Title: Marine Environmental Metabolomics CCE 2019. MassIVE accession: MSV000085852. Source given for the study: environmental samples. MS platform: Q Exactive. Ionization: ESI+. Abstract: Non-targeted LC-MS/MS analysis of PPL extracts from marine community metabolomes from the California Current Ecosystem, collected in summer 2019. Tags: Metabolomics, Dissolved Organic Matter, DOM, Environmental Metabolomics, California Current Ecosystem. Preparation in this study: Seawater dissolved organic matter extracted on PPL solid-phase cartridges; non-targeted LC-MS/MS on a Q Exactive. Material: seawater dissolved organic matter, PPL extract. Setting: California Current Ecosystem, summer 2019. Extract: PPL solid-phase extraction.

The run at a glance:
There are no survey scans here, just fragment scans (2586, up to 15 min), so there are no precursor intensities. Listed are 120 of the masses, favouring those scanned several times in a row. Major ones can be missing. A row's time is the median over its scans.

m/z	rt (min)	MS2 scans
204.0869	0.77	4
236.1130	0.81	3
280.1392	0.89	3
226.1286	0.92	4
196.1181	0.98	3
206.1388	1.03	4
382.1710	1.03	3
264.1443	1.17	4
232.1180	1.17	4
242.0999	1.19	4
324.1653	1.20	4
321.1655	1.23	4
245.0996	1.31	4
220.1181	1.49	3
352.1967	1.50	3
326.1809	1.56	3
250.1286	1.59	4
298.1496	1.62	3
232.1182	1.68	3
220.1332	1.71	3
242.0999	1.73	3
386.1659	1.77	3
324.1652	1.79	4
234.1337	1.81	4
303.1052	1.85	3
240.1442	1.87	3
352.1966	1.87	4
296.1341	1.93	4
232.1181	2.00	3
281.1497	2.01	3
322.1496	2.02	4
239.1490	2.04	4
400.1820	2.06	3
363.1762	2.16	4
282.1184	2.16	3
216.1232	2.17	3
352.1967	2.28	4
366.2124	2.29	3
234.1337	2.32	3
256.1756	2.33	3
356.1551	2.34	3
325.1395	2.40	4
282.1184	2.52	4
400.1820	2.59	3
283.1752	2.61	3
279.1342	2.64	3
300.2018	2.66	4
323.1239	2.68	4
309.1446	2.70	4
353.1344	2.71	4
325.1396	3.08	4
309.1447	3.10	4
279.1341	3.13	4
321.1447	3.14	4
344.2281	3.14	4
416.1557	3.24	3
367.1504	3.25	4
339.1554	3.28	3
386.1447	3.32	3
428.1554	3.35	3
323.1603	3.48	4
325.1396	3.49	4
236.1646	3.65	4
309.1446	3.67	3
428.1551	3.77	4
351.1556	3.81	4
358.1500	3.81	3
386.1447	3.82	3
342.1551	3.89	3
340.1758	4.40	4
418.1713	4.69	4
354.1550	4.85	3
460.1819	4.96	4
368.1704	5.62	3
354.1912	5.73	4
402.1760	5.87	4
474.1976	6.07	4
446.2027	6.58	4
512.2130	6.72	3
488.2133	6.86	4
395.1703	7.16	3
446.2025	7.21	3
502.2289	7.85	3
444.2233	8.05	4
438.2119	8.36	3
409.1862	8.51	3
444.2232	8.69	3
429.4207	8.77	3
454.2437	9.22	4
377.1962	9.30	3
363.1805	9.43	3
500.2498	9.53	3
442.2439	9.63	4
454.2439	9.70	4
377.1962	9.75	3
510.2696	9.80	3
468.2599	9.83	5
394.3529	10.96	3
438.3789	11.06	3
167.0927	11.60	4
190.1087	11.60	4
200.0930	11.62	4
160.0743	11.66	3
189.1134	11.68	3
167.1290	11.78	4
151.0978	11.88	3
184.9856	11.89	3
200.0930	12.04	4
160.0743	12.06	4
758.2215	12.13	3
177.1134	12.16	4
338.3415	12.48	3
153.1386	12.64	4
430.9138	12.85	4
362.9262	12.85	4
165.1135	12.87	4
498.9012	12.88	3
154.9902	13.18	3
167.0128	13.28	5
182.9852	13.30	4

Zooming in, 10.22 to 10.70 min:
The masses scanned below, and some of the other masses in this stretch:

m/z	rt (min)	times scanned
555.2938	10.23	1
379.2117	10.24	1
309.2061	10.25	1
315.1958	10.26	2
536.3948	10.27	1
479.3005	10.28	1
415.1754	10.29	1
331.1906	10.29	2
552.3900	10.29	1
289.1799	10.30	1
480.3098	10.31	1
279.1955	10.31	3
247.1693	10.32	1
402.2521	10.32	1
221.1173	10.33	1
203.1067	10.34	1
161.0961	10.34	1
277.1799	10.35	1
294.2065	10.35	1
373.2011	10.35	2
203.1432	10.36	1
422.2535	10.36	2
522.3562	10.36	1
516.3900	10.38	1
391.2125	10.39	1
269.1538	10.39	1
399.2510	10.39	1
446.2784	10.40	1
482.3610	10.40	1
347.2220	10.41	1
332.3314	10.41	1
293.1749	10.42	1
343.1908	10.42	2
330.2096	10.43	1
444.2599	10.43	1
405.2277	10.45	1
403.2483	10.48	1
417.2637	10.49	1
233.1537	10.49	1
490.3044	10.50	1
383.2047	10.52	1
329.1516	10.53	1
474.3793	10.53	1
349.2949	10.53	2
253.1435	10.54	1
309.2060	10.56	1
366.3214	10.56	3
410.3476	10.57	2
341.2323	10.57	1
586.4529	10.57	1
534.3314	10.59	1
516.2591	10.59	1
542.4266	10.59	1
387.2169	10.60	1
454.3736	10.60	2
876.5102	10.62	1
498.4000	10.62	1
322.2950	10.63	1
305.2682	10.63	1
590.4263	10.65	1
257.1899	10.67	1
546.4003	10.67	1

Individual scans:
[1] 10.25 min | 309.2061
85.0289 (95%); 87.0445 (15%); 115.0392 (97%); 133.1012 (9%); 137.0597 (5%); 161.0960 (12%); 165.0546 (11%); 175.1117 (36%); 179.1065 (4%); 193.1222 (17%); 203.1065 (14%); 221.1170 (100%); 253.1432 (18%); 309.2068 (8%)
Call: C18H29O4+; most likely C18H28O4 as [M+H]+. No structure assigned. Estimated probability 0.84.
Peak formulas, by exact mass:
- m/z 309.2068 precursor
- m/z 221.1170 C13H17O3+ (loss of C5H12O)
- m/z 193.1222 C12H17O2+
- m/z 179.1065 C11H15O2+
- m/z 175.1117 C12H15O+
- m/z 165.0546 C9H9O3+
- m/z 161.0960 C11H13O+
- m/z 137.0597 C8H9O2+
- m/z 133.1012 C10H13+
- m/z 115.0392 C5H7O3+
- m/z 87.0445 C4H7O2+
- m/z 85.0289 C4H5O2+

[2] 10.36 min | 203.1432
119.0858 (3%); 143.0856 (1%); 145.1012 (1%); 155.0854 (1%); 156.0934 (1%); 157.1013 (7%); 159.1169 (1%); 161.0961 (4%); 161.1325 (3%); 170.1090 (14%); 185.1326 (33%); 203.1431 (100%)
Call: The ion is C14H19O+. Estimated probability 1.00.
Peak formulas, by exact mass:
- m/z 203.1431 precursor
- m/z 185.1326 C14H17+ (loss of H2O)
- m/z 170.1090 C13H14+•
- m/z 161.1325 C12H17+ (loss of C2H2O)
- m/z 161.0961 C11H13O+ (loss of C3H6)
- m/z 157.1013 C12H13+ (loss of C2H6O)
- m/z 143.0856 C11H11+ (loss of C3H8O)
- m/z 119.0858 C9H11+ (loss of C5H8O)

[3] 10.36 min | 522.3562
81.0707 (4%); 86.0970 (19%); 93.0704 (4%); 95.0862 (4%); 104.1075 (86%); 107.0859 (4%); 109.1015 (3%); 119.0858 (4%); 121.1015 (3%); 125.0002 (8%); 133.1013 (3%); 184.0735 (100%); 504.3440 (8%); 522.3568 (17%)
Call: Fragments are those of a lysophosphatidylcholine. Mass fits LPC 18:1, C26H52NO7P, as [M+H]+. Double-bond position and branching are not determined.
Peak formulas, by exact mass:
- m/z 522.3568 precursor
- m/z 184.0735 C5H15NO4P+
- m/z 125.0002 C2H6O4P+
- m/z 119.0858 C9H11+
- m/z 104.1075 C5H14NO+
- m/z 95.0862 C7H11+
- m/z 93.0704 C7H9+
- m/z 86.0970 C5H12N+

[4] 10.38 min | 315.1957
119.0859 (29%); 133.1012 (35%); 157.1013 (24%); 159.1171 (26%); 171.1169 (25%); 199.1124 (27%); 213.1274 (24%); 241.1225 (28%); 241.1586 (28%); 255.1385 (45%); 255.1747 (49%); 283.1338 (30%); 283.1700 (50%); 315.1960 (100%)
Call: The ion is C20H27O3+. Estimated probability 1.00.
Peak formulas, by exact mass:
- m/z 315.1960 precursor
- m/z 283.1700 C19H23O2+ (loss of CH4O)
- m/z 255.1747 C18H23O+ (loss of C2H4O2)
- m/z 255.1385 C17H19O2+ (loss of C3H8O)
- m/z 241.1586 C17H21O+ (loss of C3H6O2)
- m/z 241.1225 C16H17O2+ (loss of C4H10O)
- m/z 213.1274 C15H17O+
- m/z 199.1124 C14H15O+
- m/z 171.1169 C13H15+
- m/z 159.1171 C12H15+
- m/z 157.1013 C12H13+
- m/z 133.1012 C10H13+
- m/z 119.0859 C9H11+

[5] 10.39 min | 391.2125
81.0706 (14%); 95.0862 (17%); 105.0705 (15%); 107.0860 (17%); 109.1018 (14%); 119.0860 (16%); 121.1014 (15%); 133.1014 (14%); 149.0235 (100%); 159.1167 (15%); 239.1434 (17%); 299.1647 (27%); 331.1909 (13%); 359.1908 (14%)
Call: C22H31O6+; most likely C22H30O6 as [M+H]+. No structure assigned. Estimated probability 0.84.
Peak formulas, by exact mass:
- m/z 331.1909 C20H27O4+ (loss of C2H4O2)
- m/z 299.1647 C19H23O3+ (loss of C3H8O3)
- m/z 239.1434 C17H19O+
- m/z 159.1167 C12H15+
- m/z 149.0235 C8H5O3+
- m/z 133.1014 C10H13+
- m/z 121.1014 C9H13+
- m/z 119.0860 C9H11+
- m/z 109.1018 C8H13+
- m/z 107.0860 C8H11+
- m/z 105.0705 C8H9+
- m/z 95.0862 C7H11+
- m/z 81.0706 C6H9+

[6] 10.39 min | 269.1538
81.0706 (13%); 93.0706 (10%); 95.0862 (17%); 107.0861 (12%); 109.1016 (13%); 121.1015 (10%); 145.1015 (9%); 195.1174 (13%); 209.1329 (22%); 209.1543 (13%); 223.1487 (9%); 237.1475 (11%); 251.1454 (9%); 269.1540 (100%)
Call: The ion is C18H21O2+. Estimated probability 0.99.
Peak formulas, by exact mass:
- m/z 269.1540 precursor
- m/z 223.1487 C17H19+ (loss of CH2O2)
- m/z 209.1329 C16H17+ (loss of C2H4O2)
- m/z 195.1174 C15H15+ (loss of C3H6O2)
- m/z 145.1015 C11H13+
- m/z 121.1015 C9H13+
- m/z 109.1016 C8H13+
- m/z 107.0861 C8H11+
- m/z 95.0862 C7H11+
- m/z 93.0706 C7H9+
- m/z 81.0706 C6H9+

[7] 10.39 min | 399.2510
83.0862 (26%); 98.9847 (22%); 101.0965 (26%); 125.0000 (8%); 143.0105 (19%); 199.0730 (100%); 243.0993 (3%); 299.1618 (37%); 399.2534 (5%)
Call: Level 2: Tri(butoxyethyl)phosphate | C18H39O7P | [M+H]+ | CCCCOCCOP(=O)(OCCOCCCC)OCCOCCCC. Compound class: Organic acids and derivatives > Organic phosphoric acids and derivatives.
Peak formulas, by exact mass:
- m/z 399.2534 precursor
- m/z 299.1618 C12H28O6P+ (*OP(=O)(OCCOCCCC)OCCOCCCC)
- m/z 243.0993 C8H20O6P+
- m/z 199.0730 C6H16O5P+
- m/z 143.0105 C2H8O5P+
- m/z 125.0000 C2H6O4P+
- m/z 101.0965 C6H13O+ (*CCOCCCC)
- m/z 98.9847 H4O4P+
- m/z 83.0862 C6H11+

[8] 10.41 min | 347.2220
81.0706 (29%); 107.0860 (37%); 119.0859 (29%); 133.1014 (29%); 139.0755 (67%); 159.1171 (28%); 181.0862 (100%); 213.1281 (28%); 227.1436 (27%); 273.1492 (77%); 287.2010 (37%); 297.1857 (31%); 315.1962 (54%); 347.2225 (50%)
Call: The ion is C21H31O4+. Estimated probability 1.00.
Peak formulas, by exact mass:
- m/z 347.2225 precursor
- m/z 315.1962 C20H27O3+ (loss of CH4O)
- m/z 297.1857 C20H25O2+
- m/z 287.2010 C19H27O2+ (loss of C2H4O2)
- m/z 273.1492 C17H21O3+ (loss of C4H10O)
- m/z 227.1436 C16H19O+
- m/z 213.1281 C15H17O+
- m/z 181.0862 C10H13O3+
- m/z 159.1171 C12H15+
- m/z 139.0755 C8H11O2+
- m/z 133.1014 C10H13+
- m/z 119.0859 C9H11+
- m/z 107.0860 C8H11+
- m/z 81.0706 C6H9+

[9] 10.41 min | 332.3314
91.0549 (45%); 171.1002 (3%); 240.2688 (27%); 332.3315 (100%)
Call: The ion is C23H42N+. Estimated probability 1.00. Likely class: Benzene and substituted derivatives.
Peak formulas, by exact mass:
- m/z 332.3315 precursor
- m/z 240.2688 C16H34N+ (loss of C7H8)
- m/z 91.0549 C7H7+

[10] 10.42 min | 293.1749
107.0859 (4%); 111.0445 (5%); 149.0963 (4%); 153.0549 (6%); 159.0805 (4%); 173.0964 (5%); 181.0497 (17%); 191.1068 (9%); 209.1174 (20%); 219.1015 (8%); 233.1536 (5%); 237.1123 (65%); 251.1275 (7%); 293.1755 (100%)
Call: The ion is C17H25O4+. Estimated probability 0.99.
Peak formulas, by exact mass:
- m/z 293.1755 precursor
- m/z 237.1123 C13H17O4+ (loss of C4H8)
- m/z 233.1536 C15H21O2+ (loss of C2H4O2)
- m/z 219.1015 C13H15O3+ (loss of C4H10O)
- m/z 209.1174 C12H17O3+ (loss of C5H8O)
- m/z 191.1068 C12H15O2+
- m/z 181.0497 C9H9O4+
- m/z 173.0964 C12H13O+
- m/z 159.0805 C11H11O+
- m/z 153.0549 C8H9O3+
- m/z 149.0963 C10H13O+
- m/z 111.0445 C6H7O2+
- m/z 107.0859 C8H11+

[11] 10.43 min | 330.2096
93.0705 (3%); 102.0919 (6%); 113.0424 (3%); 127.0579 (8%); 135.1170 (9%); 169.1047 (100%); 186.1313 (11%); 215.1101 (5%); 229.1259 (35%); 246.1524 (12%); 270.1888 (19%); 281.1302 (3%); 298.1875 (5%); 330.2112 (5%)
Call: C17H32NO3S+; most likely C17H31NO3S as [M+H]+. No structure assigned. Estimated probability 0.92. Likely class: Carboxylic acids and derivatives.
Peak formulas, by exact mass:
- m/z 330.2112 precursor
- m/z 270.1888 C15H28NOS+ (loss of C2H4O2)
- m/z 246.1524 C12H24NO2S+ (loss of C5H8O)
- m/z 229.1259 C12H21O2S+
- m/z 215.1101 C11H19O2S+
- m/z 186.1313 C10H20NS+
- m/z 169.1047 C10H17S+
- m/z 135.1170 C10H15+
- m/z 127.0579 C7H11S+
- m/z 102.0919 C5H12NO+

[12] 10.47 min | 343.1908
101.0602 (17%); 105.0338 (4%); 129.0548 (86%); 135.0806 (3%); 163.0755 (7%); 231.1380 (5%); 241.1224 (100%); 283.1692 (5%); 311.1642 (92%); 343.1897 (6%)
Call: The ion is C21H27O4+. Estimated probability 1.00.
Peak formulas, by exact mass:
- m/z 343.1897 precursor
- m/z 311.1642 C20H23O3+ (loss of CH4O)
- m/z 283.1692 C19H23O2+ (loss of C2H4O2)
- m/z 241.1224 C16H17O2+
- m/z 231.1380 C15H19O2+
- m/z 163.0755 C10H11O2+
- m/z 129.0548 C6H9O3+
- m/z 105.0338 C7H5O+
- m/z 101.0602 C5H9O2+

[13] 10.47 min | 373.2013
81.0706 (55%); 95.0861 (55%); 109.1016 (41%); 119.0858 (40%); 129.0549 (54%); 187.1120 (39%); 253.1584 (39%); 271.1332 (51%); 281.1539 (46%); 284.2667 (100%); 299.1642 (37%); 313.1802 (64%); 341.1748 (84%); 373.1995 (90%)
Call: Mass differences fit C2H4O2 to 313.1802. Low-mass fragments fit 129.0549 C6H9O3+, 119.0858 C9H11+, 109.1016 C8H13+, 95.0861 C7H11+, 81.0706 C6H9+. No confident formula. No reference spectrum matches.

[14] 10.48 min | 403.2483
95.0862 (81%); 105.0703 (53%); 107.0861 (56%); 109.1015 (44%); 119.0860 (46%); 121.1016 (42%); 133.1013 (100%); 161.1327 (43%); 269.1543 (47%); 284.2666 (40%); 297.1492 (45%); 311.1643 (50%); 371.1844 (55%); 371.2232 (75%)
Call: The ion is C24H35O5+. Estimated probability 0.99.
Peak formulas, by exact mass:
- m/z 371.2232 C23H31O4+ (loss of CH4O)
- m/z 269.1543 C18H21O2+
- m/z 161.1327 C12H17+
- m/z 133.1013 C10H13+
- m/z 121.1016 C9H13+
- m/z 119.0860 C9H11+
- m/z 109.1015 C8H13+
- m/z 107.0861 C8H11+
- m/z 105.0703 C8H9+
- m/z 95.0862 C7H11+

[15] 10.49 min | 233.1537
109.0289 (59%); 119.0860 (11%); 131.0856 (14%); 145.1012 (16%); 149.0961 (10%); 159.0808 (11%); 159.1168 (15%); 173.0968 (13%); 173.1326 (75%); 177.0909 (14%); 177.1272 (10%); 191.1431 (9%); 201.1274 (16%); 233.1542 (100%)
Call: The ion is C15H21O2+. Estimated probability 1.00.
Peak formulas, by exact mass:
- m/z 233.1542 precursor
- m/z 201.1274 C14H17O+ (loss of CH4O)
- m/z 191.1431 C13H19O+ (loss of C2H2O)
- m/z 177.1272 C12H17O+ (loss of C3H4O)
- m/z 177.0909 C11H13O2+ (loss of C4H8)
- m/z 173.1326 C13H17+ (loss of C2H4O2)
- m/z 173.0968 C12H13O+ (loss of C3H8O)
- m/z 159.1168 C12H15+ (loss of C3H6O2)
- m/z 159.0808 C11H11O+ (loss of C4H10O)
- m/z 149.0961 C10H13O+ (loss of C5H8O)
- m/z 145.1012 C11H13+ (loss of C4H8O2)
- m/z 131.0856 C10H11+
- m/z 119.0860 C9H11+
- m/z 109.0289 C6H5O2+

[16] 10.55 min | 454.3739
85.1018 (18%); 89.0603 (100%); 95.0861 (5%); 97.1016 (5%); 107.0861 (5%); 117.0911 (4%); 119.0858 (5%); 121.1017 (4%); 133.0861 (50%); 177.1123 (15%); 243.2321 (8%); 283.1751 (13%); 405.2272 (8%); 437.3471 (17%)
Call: Tentatively CCCCCCCCCCCOCCOCCOCCOCCOCCOCCO or a related isomer (C23H48O7, [M+NH4]+). Estimated probability 0.64. Likely class: Organooxygen compounds.
Peak formulas, by exact mass:
- m/z 283.1751 C12H27O7+
- m/z 243.2321 C15H31O2+
- m/z 177.1123 C8H17O4+
- m/z 133.0861 C6H13O3+
- m/z 119.0858 C9H11+
- m/z 117.0911 C6H13O2+
- m/z 107.0861 C8H11+
- m/z 97.1016 C7H13+
- m/z 95.0861 C7H11+
- m/z 89.0603 C4H9O2+
- m/z 85.1018 C6H13+

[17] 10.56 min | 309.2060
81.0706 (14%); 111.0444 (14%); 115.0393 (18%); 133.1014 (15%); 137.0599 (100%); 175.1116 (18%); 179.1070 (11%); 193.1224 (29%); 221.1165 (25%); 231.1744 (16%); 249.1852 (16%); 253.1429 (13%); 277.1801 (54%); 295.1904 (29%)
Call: C18H29O4+; most likely C18H28O4 as [M+H]+. No structure assigned. Estimated probability 0.77.
Peak formulas, by exact mass:
- m/z 295.1904 C17H27O4+ (loss of CH2)
- m/z 277.1801 C17H25O3+ (loss of CH4O)
- m/z 249.1852 C16H25O2+ (loss of C2H4O2)
- m/z 231.1744 C16H23O+ (loss of C2H6O3)
- m/z 193.1224 C12H17O2+
- m/z 179.1070 C11H15O2+
- m/z 175.1116 C12H15O+
- m/z 137.0599 C8H9O2+
- m/z 133.1014 C10H13+
- m/z 115.0393 C5H7O3+
- m/z 111.0444 C6H7O2+
- m/z 81.0706 C6H9+

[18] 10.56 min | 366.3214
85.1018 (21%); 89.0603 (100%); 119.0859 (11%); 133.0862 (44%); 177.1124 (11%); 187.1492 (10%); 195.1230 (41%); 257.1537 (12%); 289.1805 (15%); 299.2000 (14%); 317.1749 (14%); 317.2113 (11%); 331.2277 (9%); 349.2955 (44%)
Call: Tentatively 2-[2-[2-(2-undecoxyethoxy)ethoxy]ethoxy]ethanol, CCCCCCCCCCCOCCOCCOCCOCCO or a related isomer (C19H40O5, [M+NH4]+). Estimated probability 0.50.
Peak formulas, by exact mass:
- m/z 349.2955 C19H41O5+ (loss of NH3)
- m/z 195.1230 C8H19O5+
- m/z 187.1492 C14H19+
- m/z 119.0859 C9H11+
- m/z 85.1018 C6H13+
Possible structures for C19H40O5 [M+NH4]+ (probability):
- 2-[2-[2-(2-undecoxyethoxy)ethoxy]ethoxy]ethanol, CCCCCCCCCCCOCCOCCOCCOCCO (26%)
- none of these (74%)

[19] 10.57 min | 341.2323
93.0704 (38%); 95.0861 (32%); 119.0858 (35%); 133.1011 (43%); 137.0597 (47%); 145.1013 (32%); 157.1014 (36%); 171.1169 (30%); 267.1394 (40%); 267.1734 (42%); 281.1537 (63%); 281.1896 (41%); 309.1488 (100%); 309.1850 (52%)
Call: C19H33O5+; most likely C19H32O5 as [M+H]+. No structure assigned. A better scan would help confirm this. Estimated probability 0.84.
Peak formulas, by exact mass:
- m/z 171.1169 C13H15+
- m/z 157.1014 C12H13+
- m/z 145.1013 C11H13+
- m/z 137.0597 C8H9O2+
- m/z 133.1011 C10H13+
- m/z 119.0858 C9H11+
- m/z 95.0861 C7H11+
- m/z 93.0704 C7H9+

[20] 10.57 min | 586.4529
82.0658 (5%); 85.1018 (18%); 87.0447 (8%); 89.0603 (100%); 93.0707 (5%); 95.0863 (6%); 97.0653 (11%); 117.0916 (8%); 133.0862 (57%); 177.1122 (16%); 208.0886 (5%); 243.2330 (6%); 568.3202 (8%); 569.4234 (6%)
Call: Tentatively CCCCCCCCCCCOCCOCCOCCOCCOCCOCCOCCOCCOCCO or a related isomer (C29H60O10, [M+NH4]+). Estimated probability 0.67. Likely class: Organooxygen compounds.
Peak formulas, by exact mass:
- m/z 243.2330 C15H31O2+
- m/z 177.1122 C8H17O4+
- m/z 133.0862 C6H13O3+
- m/z 117.0916 C6H13O2+
- m/z 97.0653 C6H9O+
- m/z 95.0863 C7H11+
- m/z 93.0707 C7H9+
- m/z 89.0603 C4H9O2+
- m/z 87.0447 C4H7O2+
- m/z 85.1018 C6H13+

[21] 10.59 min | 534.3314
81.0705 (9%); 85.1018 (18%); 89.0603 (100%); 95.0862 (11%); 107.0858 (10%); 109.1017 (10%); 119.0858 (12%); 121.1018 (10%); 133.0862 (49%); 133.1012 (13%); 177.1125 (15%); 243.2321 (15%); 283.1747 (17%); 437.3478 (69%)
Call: C23H52NO10S+; most likely C23H48O10S as [M+NH4]+. No structure assigned. Estimated probability 0.83. Likely class: Organic sulfuric acids and derivatives. A better scan would help confirm this.
Peak formulas, by exact mass:
- m/z 437.3478 C23H49O7+ (loss of H3NO3S)
- m/z 283.1747 C16H27O2S+
- m/z 243.2321 C15H31O2+
- m/z 177.1125 C8H17O4+
- m/z 133.1012 C10H13+
- m/z 133.0862 C6H13O3+
- m/z 121.1018 C9H13+
- m/z 119.0858 C9H11+
- m/z 109.1017 C8H13+
- m/z 107.0858 C8H11+
- m/z 95.0862 C7H11+
- m/z 89.0603 C4H9O2+
- m/z 85.1018 C6H13+
- m/z 81.0705 C6H9+
Possible structures for C23H48O10S [M+NH4]+ (probability):
- CCCCCCCCCCCOCCOCCOCCOCCOCCOCCOS(=O)(=O)O (in silico) (15%)
- none of these (85%)

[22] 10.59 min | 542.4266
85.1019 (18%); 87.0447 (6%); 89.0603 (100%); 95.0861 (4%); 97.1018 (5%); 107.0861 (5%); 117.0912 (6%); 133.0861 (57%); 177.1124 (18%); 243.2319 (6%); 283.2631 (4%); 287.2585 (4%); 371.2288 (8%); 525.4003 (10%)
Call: Tentatively CCCCCCCCCCCOCCOCCOCCOCCOCCOCCOCCOCCO or a related isomer (C27H56O9, [M+NH4]+). Estimated probability 0.51.
Peak formulas, by exact mass:
- m/z 525.4003 C27H57O9+ (loss of NH3)
- m/z 371.2288 C16H35O9+
- m/z 287.2585 C17H35O3+
- m/z 283.2631 C18H35O2+
- m/z 243.2319 C15H31O2+
- m/z 177.1124 C8H17O4+
- m/z 133.0861 C6H13O3+
- m/z 117.0912 C6H13O2+
- m/z 107.0861 C8H11+
- m/z 97.1018 C7H13+
- m/z 95.0861 C7H11+
- m/z 89.0603 C4H9O2+
- m/z 87.0447 C4H7O2+
- m/z 85.1019 C6H13+

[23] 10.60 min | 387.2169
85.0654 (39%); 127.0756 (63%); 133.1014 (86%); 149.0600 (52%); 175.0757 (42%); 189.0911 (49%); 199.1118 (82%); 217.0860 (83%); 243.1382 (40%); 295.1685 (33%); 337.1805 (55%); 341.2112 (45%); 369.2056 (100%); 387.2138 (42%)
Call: The ion is C23H31O5+. Estimated probability 1.00.
Peak formulas, by exact mass:
- m/z 387.2138 precursor
- m/z 341.2112 C22H29O3+ (loss of CH2O2)
- m/z 337.1805 C22H25O3+
- m/z 243.1382 C16H19O2+
- m/z 217.0860 C13H13O3+
- m/z 199.1118 C14H15O+
- m/z 189.0911 C12H13O2+
- m/z 175.0757 C11H11O2+
- m/z 149.0600 C9H9O2+
- m/z 133.1014 C10H13+
- m/z 127.0756 C7H11O2+
- m/z 85.0654 C5H9O+

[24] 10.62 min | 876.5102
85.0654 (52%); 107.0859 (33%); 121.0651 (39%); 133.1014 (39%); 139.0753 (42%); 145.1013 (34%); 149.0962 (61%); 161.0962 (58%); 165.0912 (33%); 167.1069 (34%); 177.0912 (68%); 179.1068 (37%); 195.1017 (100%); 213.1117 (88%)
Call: Tentatively CC1=CC(C)CC2(C)CCC(O2)C23CCC(C)(CC(O2)C2OC(C)(CC2=O)C2OC4(CCCC(O4)C(C)C(=O)OC4CC(C5(O)OCCC(C)C5O)OC4C=C1)CCC2O)O3 or a related isomer (C47H70O14, [M+NH4]+). Estimated probability 0.51.
Peak formulas, by exact mass:
- m/z 195.1017 C11H15O3+
- m/z 179.1068 C11H15O2+
- m/z 177.0912 C11H13O2+
- m/z 167.1069 C10H15O2+
- m/z 165.0912 C10H13O2+
- m/z 161.0962 C11H13O+
- m/z 149.0962 C10H13O+
- m/z 145.1013 C11H13+
- m/z 139.0753 C8H11O2+
- m/z 133.1014 C10H13+
- m/z 121.0651 C8H9O+
- m/z 107.0859 C8H11+
- m/z 85.0654 C5H9O+

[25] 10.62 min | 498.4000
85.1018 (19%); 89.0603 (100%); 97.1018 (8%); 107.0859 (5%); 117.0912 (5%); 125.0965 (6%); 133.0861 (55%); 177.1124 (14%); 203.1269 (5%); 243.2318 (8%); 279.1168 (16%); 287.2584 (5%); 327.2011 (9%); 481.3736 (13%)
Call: Tentatively CCCCCCCCCCCOCCOCCOCCOCCOCCOCCOCCO or a related isomer (C25H52O8, [M+NH4]+). Estimated probability 0.53.
Peak formulas, by exact mass:
- m/z 481.3736 C25H53O8+ (loss of NH3)
- m/z 243.2318 C15H31O2+
- m/z 177.1124 C8H17O4+
- m/z 133.0861 C6H13O3+
- m/z 125.0965 C8H13O+
- m/z 117.0912 C6H13O2+
- m/z 107.0859 C8H11+
- m/z 97.1018 C7H13+
- m/z 89.0603 C4H9O2+
- m/z 85.1018 C6H13+

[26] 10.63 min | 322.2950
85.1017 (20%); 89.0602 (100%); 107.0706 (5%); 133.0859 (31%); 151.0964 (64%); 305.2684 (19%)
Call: Tentatively 2-[2-(2-undecoxyethoxy)ethoxy]ethanol, CCCCCCCCCCCOCCOCCOCCO or a related isomer (C17H36O4, [M+NH4]+). Estimated probability 0.69. Likely class: Organooxygen compounds.
Peak formulas, by exact mass:
- m/z 151.0964 C6H15O4+
- m/z 107.0706 C4H11O3+
- m/z 85.1017 C6H13+

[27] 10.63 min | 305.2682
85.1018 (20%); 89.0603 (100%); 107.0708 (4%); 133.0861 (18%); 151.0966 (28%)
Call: Elutes with scan 26, and together they fit one molecule, C17H36O4, as [M+NH4]+ there and [M+H]+ here. Tentatively 2-[2-(2-undecoxyethoxy)ethoxy]ethanol, CCCCCCCCCCCOCCOCCOCCO or a related isomer (C17H36O4, [M+H]+). Estimated probability 0.69. Likely class: Organooxygen compounds.
Peak formulas, by exact mass:
- m/z 151.0966 C6H15O4+
- m/z 107.0708 C4H11O3+
- m/z 85.1018 C6H13+

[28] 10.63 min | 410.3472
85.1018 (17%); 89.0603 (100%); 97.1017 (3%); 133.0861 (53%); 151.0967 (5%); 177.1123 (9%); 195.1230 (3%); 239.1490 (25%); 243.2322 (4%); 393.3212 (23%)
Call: Tentatively 2-[2-[2-[2-(2-undecoxyethoxy)ethoxy]ethoxy]ethoxy]ethanol, CCCCCCCCCCCOCCOCCOCCOCCOCCO or a related isomer (C21H44O6, [M+NH4]+). Estimated probability 0.66. Likely class: Organooxygen compounds.
Peak formulas, by exact mass:
- m/z 393.3212 C21H45O6+ (loss of NH3)
- m/z 239.1490 C10H23O6+
- m/z 151.0967 C6H15O4+
- m/z 85.1018 C6H13+

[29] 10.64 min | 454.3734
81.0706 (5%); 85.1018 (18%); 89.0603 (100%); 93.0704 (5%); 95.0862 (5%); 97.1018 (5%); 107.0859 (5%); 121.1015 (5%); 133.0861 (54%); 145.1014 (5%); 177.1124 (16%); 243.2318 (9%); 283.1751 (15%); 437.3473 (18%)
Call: Tentatively CCCCCCCCCCCOCCOCCOCCOCCOCCOCCO or a related isomer (C23H48O7, [M+NH4]+). Estimated probability 0.63. Likely class: Organooxygen compounds.
Peak formulas, by exact mass:
- m/z 437.3473 C23H49O7+ (loss of NH3)
- m/z 283.1751 C12H27O7+
- m/z 243.2318 C15H31O2+
- m/z 177.1124 C8H17O4+
- m/z 145.1014 C11H13+
- m/z 133.0861 C6H13O3+
- m/z 121.1015 C9H13+
- m/z 107.0859 C8H11+
- m/z 97.1018 C7H13+
- m/z 95.0862 C7H11+
- m/z 93.0704 C7H9+
- m/z 89.0603 C4H9O2+
- m/z 85.1018 C6H13+
- m/z 81.0706 C6H9+

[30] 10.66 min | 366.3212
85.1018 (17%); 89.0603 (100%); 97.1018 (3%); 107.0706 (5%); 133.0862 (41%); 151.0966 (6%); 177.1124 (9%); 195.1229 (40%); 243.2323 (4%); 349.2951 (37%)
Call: Tentatively 2-[2-[2-(2-undecoxyethoxy)ethoxy]ethoxy]ethanol, CCCCCCCCCCCOCCOCCOCCOCCO or a related isomer (C19H40O5, [M+NH4]+). Estimated probability 0.51. Likely class: Organooxygen compounds.
Peak formulas, by exact mass:
- m/z 349.2951 C19H41O5+ (loss of NH3)
- m/z 195.1229 C8H19O5+
- m/z 151.0966 C6H15O4+
- m/z 107.0706 C4H11O3+
- m/z 85.1018 C6H13+
Possible structures for C19H40O5 [M+NH4]+ (probability):
- 2-[2-[2-(2-undecoxyethoxy)ethoxy]ethoxy]ethanol, CCCCCCCCCCCOCCOCCOCCOCCO (27%)
- none of these (73%)

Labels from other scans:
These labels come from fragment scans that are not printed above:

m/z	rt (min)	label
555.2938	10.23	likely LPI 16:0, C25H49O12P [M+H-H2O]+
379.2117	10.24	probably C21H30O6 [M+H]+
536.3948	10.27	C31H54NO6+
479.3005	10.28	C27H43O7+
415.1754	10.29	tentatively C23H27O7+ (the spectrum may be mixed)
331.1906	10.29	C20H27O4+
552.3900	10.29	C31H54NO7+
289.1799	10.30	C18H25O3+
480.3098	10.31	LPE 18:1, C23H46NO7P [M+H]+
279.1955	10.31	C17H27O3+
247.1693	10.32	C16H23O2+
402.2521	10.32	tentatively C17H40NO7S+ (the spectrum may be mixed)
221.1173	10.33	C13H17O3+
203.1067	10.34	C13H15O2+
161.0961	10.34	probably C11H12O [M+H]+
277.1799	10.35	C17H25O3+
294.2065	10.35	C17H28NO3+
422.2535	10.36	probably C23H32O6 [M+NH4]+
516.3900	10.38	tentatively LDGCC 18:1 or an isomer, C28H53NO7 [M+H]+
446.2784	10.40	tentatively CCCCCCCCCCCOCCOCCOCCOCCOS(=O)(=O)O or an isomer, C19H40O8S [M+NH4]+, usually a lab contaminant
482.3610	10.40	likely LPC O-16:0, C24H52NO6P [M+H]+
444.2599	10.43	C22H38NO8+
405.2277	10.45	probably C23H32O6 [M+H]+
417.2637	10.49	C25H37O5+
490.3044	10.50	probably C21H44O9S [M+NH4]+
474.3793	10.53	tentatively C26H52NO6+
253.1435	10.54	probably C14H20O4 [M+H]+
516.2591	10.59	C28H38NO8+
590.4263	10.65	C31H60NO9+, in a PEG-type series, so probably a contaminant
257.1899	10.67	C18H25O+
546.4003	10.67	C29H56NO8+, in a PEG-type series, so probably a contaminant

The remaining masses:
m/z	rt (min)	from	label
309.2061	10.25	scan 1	probably C18H28O4 [M+H]+
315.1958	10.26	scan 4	C20H27O3+
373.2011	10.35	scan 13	not assigned
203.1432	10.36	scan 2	C14H19O+
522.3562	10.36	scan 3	LPC 18:1, C26H52NO7P [M+H]+
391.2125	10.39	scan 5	probably C22H30O6 [M+H]+
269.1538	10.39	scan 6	C18H21O2+
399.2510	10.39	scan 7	putatively Tri(butoxyethyl)phosphate, C18H39O7P [M+H]+, usually a lab contaminant
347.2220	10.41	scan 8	C21H31O4+
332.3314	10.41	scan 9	C23H42N+
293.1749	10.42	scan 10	C17H25O4+
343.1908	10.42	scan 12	C21H27O4+
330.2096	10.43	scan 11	probably C17H31NO3S [M+H]+
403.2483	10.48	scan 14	C24H35O5+
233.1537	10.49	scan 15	C15H21O2+
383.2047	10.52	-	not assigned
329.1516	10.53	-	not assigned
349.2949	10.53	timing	probably [M+H]+ of the molecule that gives 366.3214 (C19H40O5), usually a lab contaminant
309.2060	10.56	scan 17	probably C18H28O4 [M+H]+
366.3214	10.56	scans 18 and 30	tentatively 2-[2-[2-(2-undecoxyethoxy)ethoxy]ethoxy]ethanol or an isomer, C19H40O5 [M+NH4]+, usually a lab contaminant
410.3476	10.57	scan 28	tentatively 2-[2-[2-[2-(2-undecoxyethoxy)ethoxy]ethoxy]ethoxy]ethanol or an isomer, C21H44O6 [M+NH4]+, usually a lab contaminant
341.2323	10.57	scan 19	probably C19H32O5 [M+H]+
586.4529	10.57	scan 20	tentatively CCCCCCCCCCCOCCOCCOCCOCCOCCOCCOCCOCCOCCO or an isomer, C29H60O10 [M+NH4]+, usually a lab contaminant
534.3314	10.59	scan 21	probably C23H48O10S [M+NH4]+
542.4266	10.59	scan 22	tentatively CCCCCCCCCCCOCCOCCOCCOCCOCCOCCOCCOCCO or an isomer, C27H56O9 [M+NH4]+, usually a lab contaminant
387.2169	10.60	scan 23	C23H31O5+
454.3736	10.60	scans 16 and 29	tentatively CCCCCCCCCCCOCCOCCOCCOCCOCCOCCO or an isomer, C23H48O7 [M+NH4]+, usually a lab contaminant
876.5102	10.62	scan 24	tentatively CC1=CC(C)CC2(C)CCC(O2)C23CCC(C)(CC(O2)C2OC(C)(CC2=O)C2OC4(CCCC(O4)C(C)C(=O)OC4CC(C5(O)OCCC(C)C5O)OC4C=C1)CCC2O)O3 or an isomer, C47H70O14 [M+NH4]+
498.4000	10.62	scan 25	tentatively CCCCCCCCCCCOCCOCCOCCOCCOCCOCCOCCO or an isomer, C25H52O8 [M+NH4]+, usually a lab contaminant
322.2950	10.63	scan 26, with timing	probably [M+NH4]+ of the molecule that gives 305.2682 (tentatively 2-[2-(2-undecoxyethoxy)ethoxy]ethanol or an isomer), usually a lab contaminant
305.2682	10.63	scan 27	tentatively 2-[2-(2-undecoxyethoxy)ethoxy]ethanol or an isomer, C17H36O4 [M+H]+, usually a lab contaminant

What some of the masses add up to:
- At 10.56 min, 2 masses probably come from one molecule, tentatively 2-[2-[2-(2-undecoxyethoxy)ethoxy]ethoxy]ethanol or an isomer (C19H40O5), usually a lab contaminant: 366.3214 [M+NH4]+ and 349.2949 [M+H]+.
- At 10.63 min, 2 masses probably come from one molecule, tentatively 2-[2-(2-undecoxyethoxy)ethoxy]ethanol or an isomer (C17H36O4), usually a lab contaminant: 305.2682 [M+H]+ and 322.2950 [M+NH4]+.